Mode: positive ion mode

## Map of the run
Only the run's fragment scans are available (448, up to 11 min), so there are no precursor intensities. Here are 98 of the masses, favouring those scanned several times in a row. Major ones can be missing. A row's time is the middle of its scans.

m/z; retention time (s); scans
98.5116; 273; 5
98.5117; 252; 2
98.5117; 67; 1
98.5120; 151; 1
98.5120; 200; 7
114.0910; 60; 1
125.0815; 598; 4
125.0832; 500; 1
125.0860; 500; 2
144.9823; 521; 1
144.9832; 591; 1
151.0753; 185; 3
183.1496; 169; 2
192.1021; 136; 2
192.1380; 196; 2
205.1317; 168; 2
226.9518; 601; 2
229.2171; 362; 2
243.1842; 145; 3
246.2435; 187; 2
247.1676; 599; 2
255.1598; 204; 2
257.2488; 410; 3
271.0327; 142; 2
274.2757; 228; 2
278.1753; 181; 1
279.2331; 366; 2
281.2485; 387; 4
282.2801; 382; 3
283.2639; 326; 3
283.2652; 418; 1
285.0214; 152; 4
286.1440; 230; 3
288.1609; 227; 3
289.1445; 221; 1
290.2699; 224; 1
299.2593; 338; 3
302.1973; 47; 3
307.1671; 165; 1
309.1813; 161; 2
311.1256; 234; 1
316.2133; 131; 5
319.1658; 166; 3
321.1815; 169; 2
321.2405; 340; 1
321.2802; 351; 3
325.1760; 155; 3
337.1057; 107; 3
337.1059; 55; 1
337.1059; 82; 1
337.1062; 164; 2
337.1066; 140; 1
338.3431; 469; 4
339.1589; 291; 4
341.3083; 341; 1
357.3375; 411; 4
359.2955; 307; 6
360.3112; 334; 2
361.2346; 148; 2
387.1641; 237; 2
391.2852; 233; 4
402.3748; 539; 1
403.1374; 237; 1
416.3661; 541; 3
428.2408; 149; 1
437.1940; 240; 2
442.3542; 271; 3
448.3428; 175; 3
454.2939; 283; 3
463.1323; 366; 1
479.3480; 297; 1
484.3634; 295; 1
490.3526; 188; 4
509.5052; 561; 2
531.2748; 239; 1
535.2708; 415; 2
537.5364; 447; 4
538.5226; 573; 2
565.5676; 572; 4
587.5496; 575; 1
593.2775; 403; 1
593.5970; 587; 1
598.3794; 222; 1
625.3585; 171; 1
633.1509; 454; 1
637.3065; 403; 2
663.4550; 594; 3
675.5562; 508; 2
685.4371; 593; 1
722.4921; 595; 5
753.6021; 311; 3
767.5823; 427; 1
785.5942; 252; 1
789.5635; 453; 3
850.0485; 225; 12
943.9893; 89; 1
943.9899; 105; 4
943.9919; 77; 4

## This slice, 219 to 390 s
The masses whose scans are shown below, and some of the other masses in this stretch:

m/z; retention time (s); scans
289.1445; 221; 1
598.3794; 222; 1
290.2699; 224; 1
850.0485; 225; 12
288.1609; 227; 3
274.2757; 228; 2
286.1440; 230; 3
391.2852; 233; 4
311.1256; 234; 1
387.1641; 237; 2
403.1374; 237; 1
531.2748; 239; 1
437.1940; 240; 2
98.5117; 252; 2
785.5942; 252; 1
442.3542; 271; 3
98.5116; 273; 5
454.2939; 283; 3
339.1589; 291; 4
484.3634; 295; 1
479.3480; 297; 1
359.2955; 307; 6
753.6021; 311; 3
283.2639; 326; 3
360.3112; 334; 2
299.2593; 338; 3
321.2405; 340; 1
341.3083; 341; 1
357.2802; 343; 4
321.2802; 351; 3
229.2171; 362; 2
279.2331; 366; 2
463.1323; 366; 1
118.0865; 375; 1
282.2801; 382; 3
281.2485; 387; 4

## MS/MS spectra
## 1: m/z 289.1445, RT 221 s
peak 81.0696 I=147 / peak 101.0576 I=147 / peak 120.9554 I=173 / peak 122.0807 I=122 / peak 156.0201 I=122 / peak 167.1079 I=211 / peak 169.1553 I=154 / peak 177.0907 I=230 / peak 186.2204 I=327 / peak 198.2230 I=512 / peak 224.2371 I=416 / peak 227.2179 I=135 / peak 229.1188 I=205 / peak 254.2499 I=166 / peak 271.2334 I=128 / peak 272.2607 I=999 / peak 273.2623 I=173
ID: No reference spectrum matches. No formula scored well. By mass alone: 81.0696 C6H9+.

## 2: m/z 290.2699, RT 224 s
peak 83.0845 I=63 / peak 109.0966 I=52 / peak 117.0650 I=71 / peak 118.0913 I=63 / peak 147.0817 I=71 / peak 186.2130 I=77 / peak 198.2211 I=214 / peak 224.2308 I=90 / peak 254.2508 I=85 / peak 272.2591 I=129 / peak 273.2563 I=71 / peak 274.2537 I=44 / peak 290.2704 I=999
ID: C16H36NO3+; most likely C16H35NO3 as [M+H]+. No structure assigned.

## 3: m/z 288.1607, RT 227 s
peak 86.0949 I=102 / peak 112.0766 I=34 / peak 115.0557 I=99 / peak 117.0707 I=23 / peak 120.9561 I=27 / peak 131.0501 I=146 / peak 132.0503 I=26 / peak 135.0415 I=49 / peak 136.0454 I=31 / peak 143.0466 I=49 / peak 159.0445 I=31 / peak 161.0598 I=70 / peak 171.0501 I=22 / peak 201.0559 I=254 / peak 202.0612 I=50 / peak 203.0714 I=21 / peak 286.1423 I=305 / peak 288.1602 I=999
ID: Ion formula probably C17H22NO3+. This scan alone may not settle the call.

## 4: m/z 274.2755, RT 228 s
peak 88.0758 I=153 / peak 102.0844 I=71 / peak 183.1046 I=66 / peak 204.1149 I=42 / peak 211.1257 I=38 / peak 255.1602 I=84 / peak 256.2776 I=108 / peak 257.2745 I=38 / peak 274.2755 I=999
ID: The ion is C16H36NO2+. This scan alone may not settle the call.

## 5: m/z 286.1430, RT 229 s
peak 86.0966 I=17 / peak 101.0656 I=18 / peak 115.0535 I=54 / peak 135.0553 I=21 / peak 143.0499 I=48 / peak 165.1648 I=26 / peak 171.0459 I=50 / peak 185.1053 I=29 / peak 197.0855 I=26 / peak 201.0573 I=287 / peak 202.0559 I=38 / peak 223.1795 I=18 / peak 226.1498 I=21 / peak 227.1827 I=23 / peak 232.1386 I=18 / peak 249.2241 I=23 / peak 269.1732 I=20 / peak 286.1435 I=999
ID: The ion is C17H20NO3+.

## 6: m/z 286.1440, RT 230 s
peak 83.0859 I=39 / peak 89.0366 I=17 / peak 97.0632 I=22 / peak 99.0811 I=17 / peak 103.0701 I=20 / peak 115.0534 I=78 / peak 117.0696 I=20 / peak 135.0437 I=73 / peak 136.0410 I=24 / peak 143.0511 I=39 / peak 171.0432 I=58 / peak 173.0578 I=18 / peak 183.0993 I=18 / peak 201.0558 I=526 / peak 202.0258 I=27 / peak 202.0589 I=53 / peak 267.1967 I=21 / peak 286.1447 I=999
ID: The ion is C17H20NO3+. Confidence 1.00. Likely class: Benzodioxoles.
Peaks: 83.0859 C6H11+; 115.0534 C9H7+; 135.0437 C8H7O2+; 171.0432 C11H7O2+; 201.0558 C12H9O3+; 286.1447 C17H20NO3+ (precursor)

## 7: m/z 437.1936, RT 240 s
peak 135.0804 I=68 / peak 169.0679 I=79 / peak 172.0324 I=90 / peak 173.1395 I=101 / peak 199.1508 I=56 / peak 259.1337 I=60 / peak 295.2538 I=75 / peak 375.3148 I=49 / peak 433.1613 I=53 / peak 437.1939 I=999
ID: Ion formula probably C24H30NaO6+. This scan alone may not settle the call.

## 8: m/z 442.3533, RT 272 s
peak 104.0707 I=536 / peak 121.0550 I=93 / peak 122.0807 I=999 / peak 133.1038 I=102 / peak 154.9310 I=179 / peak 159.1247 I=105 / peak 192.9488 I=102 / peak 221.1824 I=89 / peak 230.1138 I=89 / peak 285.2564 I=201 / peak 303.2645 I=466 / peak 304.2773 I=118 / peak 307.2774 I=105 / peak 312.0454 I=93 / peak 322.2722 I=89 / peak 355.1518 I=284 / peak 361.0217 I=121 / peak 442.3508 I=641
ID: Ion formula probably C25H48NO5+. Confidence 0.50.
Peaks: 104.0707 C4H10NO2+; 122.0807 C4H12NO3+; 304.2773 C21H36O+•; 322.2722 C20H36NO2+; 442.3508 C25H48NO5+ (precursor)

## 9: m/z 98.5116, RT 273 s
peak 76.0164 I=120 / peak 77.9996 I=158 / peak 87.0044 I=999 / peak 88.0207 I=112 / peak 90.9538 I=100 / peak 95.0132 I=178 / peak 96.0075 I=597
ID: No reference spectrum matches. No formula scored well.

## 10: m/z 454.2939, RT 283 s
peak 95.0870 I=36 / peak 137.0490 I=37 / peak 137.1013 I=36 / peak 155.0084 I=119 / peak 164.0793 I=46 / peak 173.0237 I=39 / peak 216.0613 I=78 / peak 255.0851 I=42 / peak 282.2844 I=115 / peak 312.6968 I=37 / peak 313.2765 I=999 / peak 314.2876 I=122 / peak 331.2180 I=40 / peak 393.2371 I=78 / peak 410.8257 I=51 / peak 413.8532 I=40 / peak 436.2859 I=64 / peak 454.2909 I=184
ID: LPE 16:0, C21H44NO7P, [M+H]+; lysophosphatidylethanolamine by its class-specific fragments.
Peaks: 393.2371 C19H38O6P+; 454.2909 C21H45NO7P+ (precursor)

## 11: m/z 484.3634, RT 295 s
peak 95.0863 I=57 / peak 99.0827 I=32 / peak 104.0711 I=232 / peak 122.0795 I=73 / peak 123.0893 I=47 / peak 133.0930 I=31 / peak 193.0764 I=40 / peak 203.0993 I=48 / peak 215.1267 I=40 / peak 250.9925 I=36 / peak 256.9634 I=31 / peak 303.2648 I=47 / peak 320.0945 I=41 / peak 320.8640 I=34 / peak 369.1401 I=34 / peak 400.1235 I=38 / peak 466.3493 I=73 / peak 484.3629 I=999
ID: Ion formula probably C27H50NO6+.

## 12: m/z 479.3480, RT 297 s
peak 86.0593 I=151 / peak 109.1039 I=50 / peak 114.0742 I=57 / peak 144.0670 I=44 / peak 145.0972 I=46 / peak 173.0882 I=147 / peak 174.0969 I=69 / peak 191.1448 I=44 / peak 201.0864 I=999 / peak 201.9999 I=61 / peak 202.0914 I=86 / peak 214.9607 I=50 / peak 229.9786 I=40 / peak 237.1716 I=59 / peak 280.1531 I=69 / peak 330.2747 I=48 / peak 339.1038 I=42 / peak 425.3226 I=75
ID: Ion formula probably C30H48NaO3+. This scan alone may not settle the call. Some main peaks are unassigned, so the spectrum may be mixed.

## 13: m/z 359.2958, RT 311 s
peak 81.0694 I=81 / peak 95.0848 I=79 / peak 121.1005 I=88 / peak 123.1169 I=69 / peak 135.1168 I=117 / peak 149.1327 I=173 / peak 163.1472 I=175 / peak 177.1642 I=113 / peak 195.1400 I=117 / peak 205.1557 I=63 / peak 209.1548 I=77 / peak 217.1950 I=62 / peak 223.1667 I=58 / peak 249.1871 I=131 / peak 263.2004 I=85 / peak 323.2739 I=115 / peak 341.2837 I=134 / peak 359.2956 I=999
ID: The ion is C24H39O2+. Confidence 1.00. Likely class: Steroids and steroid derivatives. Possibly formed in the source.
Peaks: 81.0694 C6H9+; 95.0848 C7H11+; 121.1005 C9H13+; 123.1169 C9H15+; 135.1168 C10H15+; 149.1327 C11H17+; 163.1472 C12H19+; 177.1642 C13H21+; 209.1548 C13H21O2+; 217.1950 C16H25+; 263.2004 C17H27O2+; 323.2739 C24H35+; 341.2837 C24H37O+; 359.2956 C24H39O2+ (precursor)

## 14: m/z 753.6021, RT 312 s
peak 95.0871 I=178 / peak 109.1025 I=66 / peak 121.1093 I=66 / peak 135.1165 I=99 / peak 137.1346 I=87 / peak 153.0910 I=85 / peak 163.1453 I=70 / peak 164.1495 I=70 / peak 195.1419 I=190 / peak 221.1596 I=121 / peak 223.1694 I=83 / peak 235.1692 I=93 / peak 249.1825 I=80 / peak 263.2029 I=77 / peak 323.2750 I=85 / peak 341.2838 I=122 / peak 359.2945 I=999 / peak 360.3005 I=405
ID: The ion is C48H81O6+. Confidence 1.00. Likely class: Steroids and steroid derivatives.
Peaks: 135.1165 C10H15+; 153.0910 C9H13O2+; 223.1694 C14H23O2+; 235.1692 C15H23O2+; 323.2750 C24H35+; 341.2838 C24H37O+; 359.2945 C24H39O2+

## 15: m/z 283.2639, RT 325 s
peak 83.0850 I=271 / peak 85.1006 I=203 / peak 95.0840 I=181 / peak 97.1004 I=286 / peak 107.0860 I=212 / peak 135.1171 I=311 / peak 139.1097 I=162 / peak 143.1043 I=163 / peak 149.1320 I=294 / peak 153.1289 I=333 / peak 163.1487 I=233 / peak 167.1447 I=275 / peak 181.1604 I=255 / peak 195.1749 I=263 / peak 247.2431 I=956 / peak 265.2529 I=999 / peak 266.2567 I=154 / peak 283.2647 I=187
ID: The ion is C18H35O2+. Confidence 1.00.
Peaks: 83.0850 C6H11+; 85.1006 C6H13+; 97.1004 C7H13+; 107.0860 C8H11+; 135.1171 C10H15+; 149.1320 C11H17+; 195.1749 C13H23O+; 247.2431 C18H31+; 265.2529 C18H33O+; 283.2647 C18H35O2+ (precursor)

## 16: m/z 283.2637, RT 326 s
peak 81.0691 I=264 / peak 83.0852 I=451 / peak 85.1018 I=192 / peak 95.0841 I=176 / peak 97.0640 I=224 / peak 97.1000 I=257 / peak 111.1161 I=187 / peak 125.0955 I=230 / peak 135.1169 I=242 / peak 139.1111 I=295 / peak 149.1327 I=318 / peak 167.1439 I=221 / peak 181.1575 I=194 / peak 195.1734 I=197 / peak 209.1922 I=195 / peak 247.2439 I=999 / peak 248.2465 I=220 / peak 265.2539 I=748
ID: The ion is C18H35O2+. Confidence 1.00. Likely class: Fatty Acyls.
Peaks: 81.0691 C6H9+; 83.0852 C6H11+; 85.1018 C6H13+; 97.0640 C6H9O+; 97.1000 C7H13+; 111.1161 C8H15+; 125.0955 C8H13O+; 135.1169 C10H15+; 139.1111 C9H15O+; 149.1327 C11H17+; 167.1439 C11H19O+; 181.1575 C12H21O+; 195.1734 C13H23O+; 265.2539 C18H33O+

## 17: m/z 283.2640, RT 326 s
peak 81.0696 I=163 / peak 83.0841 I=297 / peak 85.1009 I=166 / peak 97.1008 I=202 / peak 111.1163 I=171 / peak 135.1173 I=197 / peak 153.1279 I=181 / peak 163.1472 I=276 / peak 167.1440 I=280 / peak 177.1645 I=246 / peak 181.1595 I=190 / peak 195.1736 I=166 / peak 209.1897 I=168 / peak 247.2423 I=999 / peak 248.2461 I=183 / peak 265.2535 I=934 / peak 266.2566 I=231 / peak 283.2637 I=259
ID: The ion is C18H35O2+. Confidence 1.00.
Peaks: 81.0696 C6H9+; 85.1009 C6H13+; 97.1008 C7H13+; 111.1163 C8H15+; 135.1173 C10H15+; 153.1279 C10H17O+; 167.1440 C11H19O+; 181.1595 C12H21O+; 195.1736 C13H23O+; 209.1897 C14H25O+; 247.2423 C18H31+; 265.2535 C18H33O+; 283.2637 C18H35O2+ (precursor)

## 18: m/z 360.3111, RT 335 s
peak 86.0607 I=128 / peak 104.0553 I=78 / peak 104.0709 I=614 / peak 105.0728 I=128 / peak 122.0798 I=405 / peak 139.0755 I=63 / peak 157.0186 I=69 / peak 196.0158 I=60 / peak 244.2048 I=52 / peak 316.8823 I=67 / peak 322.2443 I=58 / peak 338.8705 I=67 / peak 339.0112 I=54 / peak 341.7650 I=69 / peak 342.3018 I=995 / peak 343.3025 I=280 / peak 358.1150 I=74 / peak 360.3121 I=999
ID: C20H42NO4+; most likely C20H41NO4 as [M+H]+. No structure assigned. This scan alone may not settle the call. Confidence 0.73.
Peaks: 86.0607 C4H8NO+; 104.0709 C4H10NO2+; 139.0755 C8H11O2+; 244.2048 C17H26N+; 342.3018 C20H40NO3+; 360.3121 C20H42NO4+ (precursor)

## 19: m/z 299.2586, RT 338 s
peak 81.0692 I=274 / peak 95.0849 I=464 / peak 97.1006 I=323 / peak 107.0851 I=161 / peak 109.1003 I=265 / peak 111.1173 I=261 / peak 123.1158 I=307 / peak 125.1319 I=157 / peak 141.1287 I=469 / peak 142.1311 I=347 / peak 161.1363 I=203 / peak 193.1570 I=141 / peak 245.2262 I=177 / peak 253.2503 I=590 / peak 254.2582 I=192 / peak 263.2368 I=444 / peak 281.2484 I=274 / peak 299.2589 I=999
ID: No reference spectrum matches. No formula scored well. Mass differences fit H2O to 281.2484, 2 H2O to 263.2368, 3 H2O to 245.2262. By mass alone: 125.1319 C9H17+, 111.1173 C8H15+, 97.1006 C7H13+, 95.0849 C7H11+, 81.0692 C6H9+.

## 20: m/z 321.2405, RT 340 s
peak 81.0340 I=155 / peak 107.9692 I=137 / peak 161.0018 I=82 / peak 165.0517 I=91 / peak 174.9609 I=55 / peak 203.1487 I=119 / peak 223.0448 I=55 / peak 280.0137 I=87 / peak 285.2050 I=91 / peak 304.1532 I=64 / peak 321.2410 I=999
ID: The ion is C18H34NaO3+. Another ion of the same compound would help confirm this.

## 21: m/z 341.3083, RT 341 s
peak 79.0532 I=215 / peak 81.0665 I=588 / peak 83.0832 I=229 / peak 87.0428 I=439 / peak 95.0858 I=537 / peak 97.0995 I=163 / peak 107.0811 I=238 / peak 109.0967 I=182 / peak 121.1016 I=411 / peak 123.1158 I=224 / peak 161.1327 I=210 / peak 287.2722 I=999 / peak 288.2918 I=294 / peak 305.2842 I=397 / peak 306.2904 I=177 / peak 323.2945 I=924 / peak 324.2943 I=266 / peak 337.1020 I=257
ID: C21H41O3+; most likely C21H40O3 as [M+H]+. No structure assigned.

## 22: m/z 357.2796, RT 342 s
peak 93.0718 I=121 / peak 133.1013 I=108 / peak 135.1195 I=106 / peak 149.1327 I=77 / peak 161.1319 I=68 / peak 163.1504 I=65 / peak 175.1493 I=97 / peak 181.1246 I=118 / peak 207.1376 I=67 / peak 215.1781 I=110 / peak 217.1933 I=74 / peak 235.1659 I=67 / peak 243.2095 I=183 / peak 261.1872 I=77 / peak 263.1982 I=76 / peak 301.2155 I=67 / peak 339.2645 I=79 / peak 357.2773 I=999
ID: The ion is C24H37O2+. This scan alone may not settle the call.

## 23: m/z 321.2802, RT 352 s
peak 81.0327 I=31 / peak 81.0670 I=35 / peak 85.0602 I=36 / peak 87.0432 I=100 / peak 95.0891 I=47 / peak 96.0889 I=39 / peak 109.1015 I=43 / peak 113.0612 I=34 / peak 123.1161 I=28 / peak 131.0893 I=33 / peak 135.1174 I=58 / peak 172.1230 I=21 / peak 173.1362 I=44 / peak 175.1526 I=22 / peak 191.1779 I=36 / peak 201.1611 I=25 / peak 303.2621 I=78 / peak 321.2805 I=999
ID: Ion formula probably C21H37O2+.

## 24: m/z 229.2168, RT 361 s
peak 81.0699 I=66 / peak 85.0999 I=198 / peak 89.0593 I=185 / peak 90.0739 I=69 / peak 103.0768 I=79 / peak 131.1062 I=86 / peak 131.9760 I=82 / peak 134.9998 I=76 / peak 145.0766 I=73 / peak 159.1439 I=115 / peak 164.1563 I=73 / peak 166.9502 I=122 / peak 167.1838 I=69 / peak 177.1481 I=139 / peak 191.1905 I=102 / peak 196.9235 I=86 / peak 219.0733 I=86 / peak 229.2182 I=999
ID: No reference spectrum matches. No formula scored well. By mass alone: 89.0593 C4H9O2+.

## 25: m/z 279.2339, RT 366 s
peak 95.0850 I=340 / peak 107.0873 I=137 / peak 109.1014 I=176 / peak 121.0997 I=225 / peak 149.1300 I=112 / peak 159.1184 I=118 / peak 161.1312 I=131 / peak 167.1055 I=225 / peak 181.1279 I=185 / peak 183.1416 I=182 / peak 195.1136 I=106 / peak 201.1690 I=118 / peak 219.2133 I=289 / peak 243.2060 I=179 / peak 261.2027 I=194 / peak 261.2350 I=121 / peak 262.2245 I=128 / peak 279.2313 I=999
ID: The ion is C18H31O2+. This scan alone may not settle the call. Some main peaks are unassigned, so the spectrum may be mixed.

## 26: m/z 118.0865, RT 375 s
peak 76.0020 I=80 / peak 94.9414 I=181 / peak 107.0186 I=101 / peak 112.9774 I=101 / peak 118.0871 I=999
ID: The ion is C5H12NO2+.

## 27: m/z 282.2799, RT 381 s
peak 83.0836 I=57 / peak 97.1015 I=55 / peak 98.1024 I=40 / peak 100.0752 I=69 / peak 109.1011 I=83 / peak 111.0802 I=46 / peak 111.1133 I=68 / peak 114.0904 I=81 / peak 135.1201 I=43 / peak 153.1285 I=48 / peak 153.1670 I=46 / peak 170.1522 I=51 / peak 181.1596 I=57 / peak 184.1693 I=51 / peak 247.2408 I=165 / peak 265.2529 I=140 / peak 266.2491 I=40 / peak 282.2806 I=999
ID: Tentatively the lipid FA 18:1 amide (C18H35NO, [M+H]+). Confidence 0.60.
Peaks: 97.1015 C7H13+; 100.0752 C5H10NO+; 109.1011 C8H13+; 111.0802 C7H11O+; 114.0904 C6H12NO+; 181.1596 C12H21O+; 184.1693 C11H22NO+; 247.2408 C18H31+; 265.2529 C18H33O+; 266.2491 C17H32NO+; 282.2806 C18H36NO+ (precursor)

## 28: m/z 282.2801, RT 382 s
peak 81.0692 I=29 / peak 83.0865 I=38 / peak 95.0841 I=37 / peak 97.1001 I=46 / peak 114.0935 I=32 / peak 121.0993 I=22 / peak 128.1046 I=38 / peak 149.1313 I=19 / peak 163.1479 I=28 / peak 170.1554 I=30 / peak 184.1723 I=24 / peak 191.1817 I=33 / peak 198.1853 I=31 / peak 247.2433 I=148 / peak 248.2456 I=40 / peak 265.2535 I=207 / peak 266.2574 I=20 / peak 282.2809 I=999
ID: [M+H]+ of FA 18:1 amide, C18H35NO. Confidence 0.90.
Peaks: 81.0692 C6H9+; 83.0865 C6H11+; 97.1001 C7H13+; 149.1313 C11H17+; 198.1853 C12H24NO+; 247.2433 C18H31+; 265.2535 C18H33O+; 282.2809 C18H36NO+ (precursor)

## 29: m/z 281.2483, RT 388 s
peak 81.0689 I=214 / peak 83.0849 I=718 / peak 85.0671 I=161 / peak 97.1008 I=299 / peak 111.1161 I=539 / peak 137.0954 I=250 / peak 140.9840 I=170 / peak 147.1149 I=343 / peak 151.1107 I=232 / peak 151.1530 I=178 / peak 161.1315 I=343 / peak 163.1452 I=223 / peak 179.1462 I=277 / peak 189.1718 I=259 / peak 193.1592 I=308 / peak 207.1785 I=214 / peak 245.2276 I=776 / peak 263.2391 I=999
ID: The ion is C18H33O2+.

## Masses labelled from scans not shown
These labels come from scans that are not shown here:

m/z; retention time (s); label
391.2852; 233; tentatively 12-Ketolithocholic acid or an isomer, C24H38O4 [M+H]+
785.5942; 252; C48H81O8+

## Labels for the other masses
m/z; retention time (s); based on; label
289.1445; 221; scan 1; no label
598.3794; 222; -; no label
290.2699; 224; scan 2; probably C16H35NO3 [M+H]+
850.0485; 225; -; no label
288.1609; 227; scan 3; tentatively C17H22NO3+
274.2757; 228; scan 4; probably C16H36NO2+
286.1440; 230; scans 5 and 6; probably C17H20NO3+
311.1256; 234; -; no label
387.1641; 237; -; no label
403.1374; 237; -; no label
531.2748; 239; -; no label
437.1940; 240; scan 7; tentatively C24H30NaO6+
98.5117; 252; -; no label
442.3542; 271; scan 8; tentatively C25H48NO5+
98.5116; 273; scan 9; no label
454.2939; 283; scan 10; LPE 16:0, C21H44NO7P [M+H]+
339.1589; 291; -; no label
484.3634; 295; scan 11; tentatively C27H50NO6+
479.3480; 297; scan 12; tentatively C30H48NaO3+ (the spectrum may be mixed)
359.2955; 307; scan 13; C24H39O2+
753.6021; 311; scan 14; C48H81O6+
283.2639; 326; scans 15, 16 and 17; C18H35O2+
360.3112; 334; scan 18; probably C20H41NO4 [M+H]+
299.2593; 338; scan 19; no label
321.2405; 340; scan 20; probably C18H34NaO3+
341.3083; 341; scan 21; probably C21H40O3 [M+H]+
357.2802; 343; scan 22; probably C24H37O2+
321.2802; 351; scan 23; tentatively C21H37O2+
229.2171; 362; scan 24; no label
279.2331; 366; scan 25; probably C18H31O2+ (the spectrum may be mixed)
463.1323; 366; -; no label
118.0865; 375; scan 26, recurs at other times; probably C5H12NO2+ (perhaps background, or a peak's tail)
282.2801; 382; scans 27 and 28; FA 18:1 amide, C18H35NO [M+H]+, usually a lab contaminant
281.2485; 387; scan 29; probably C18H33O2+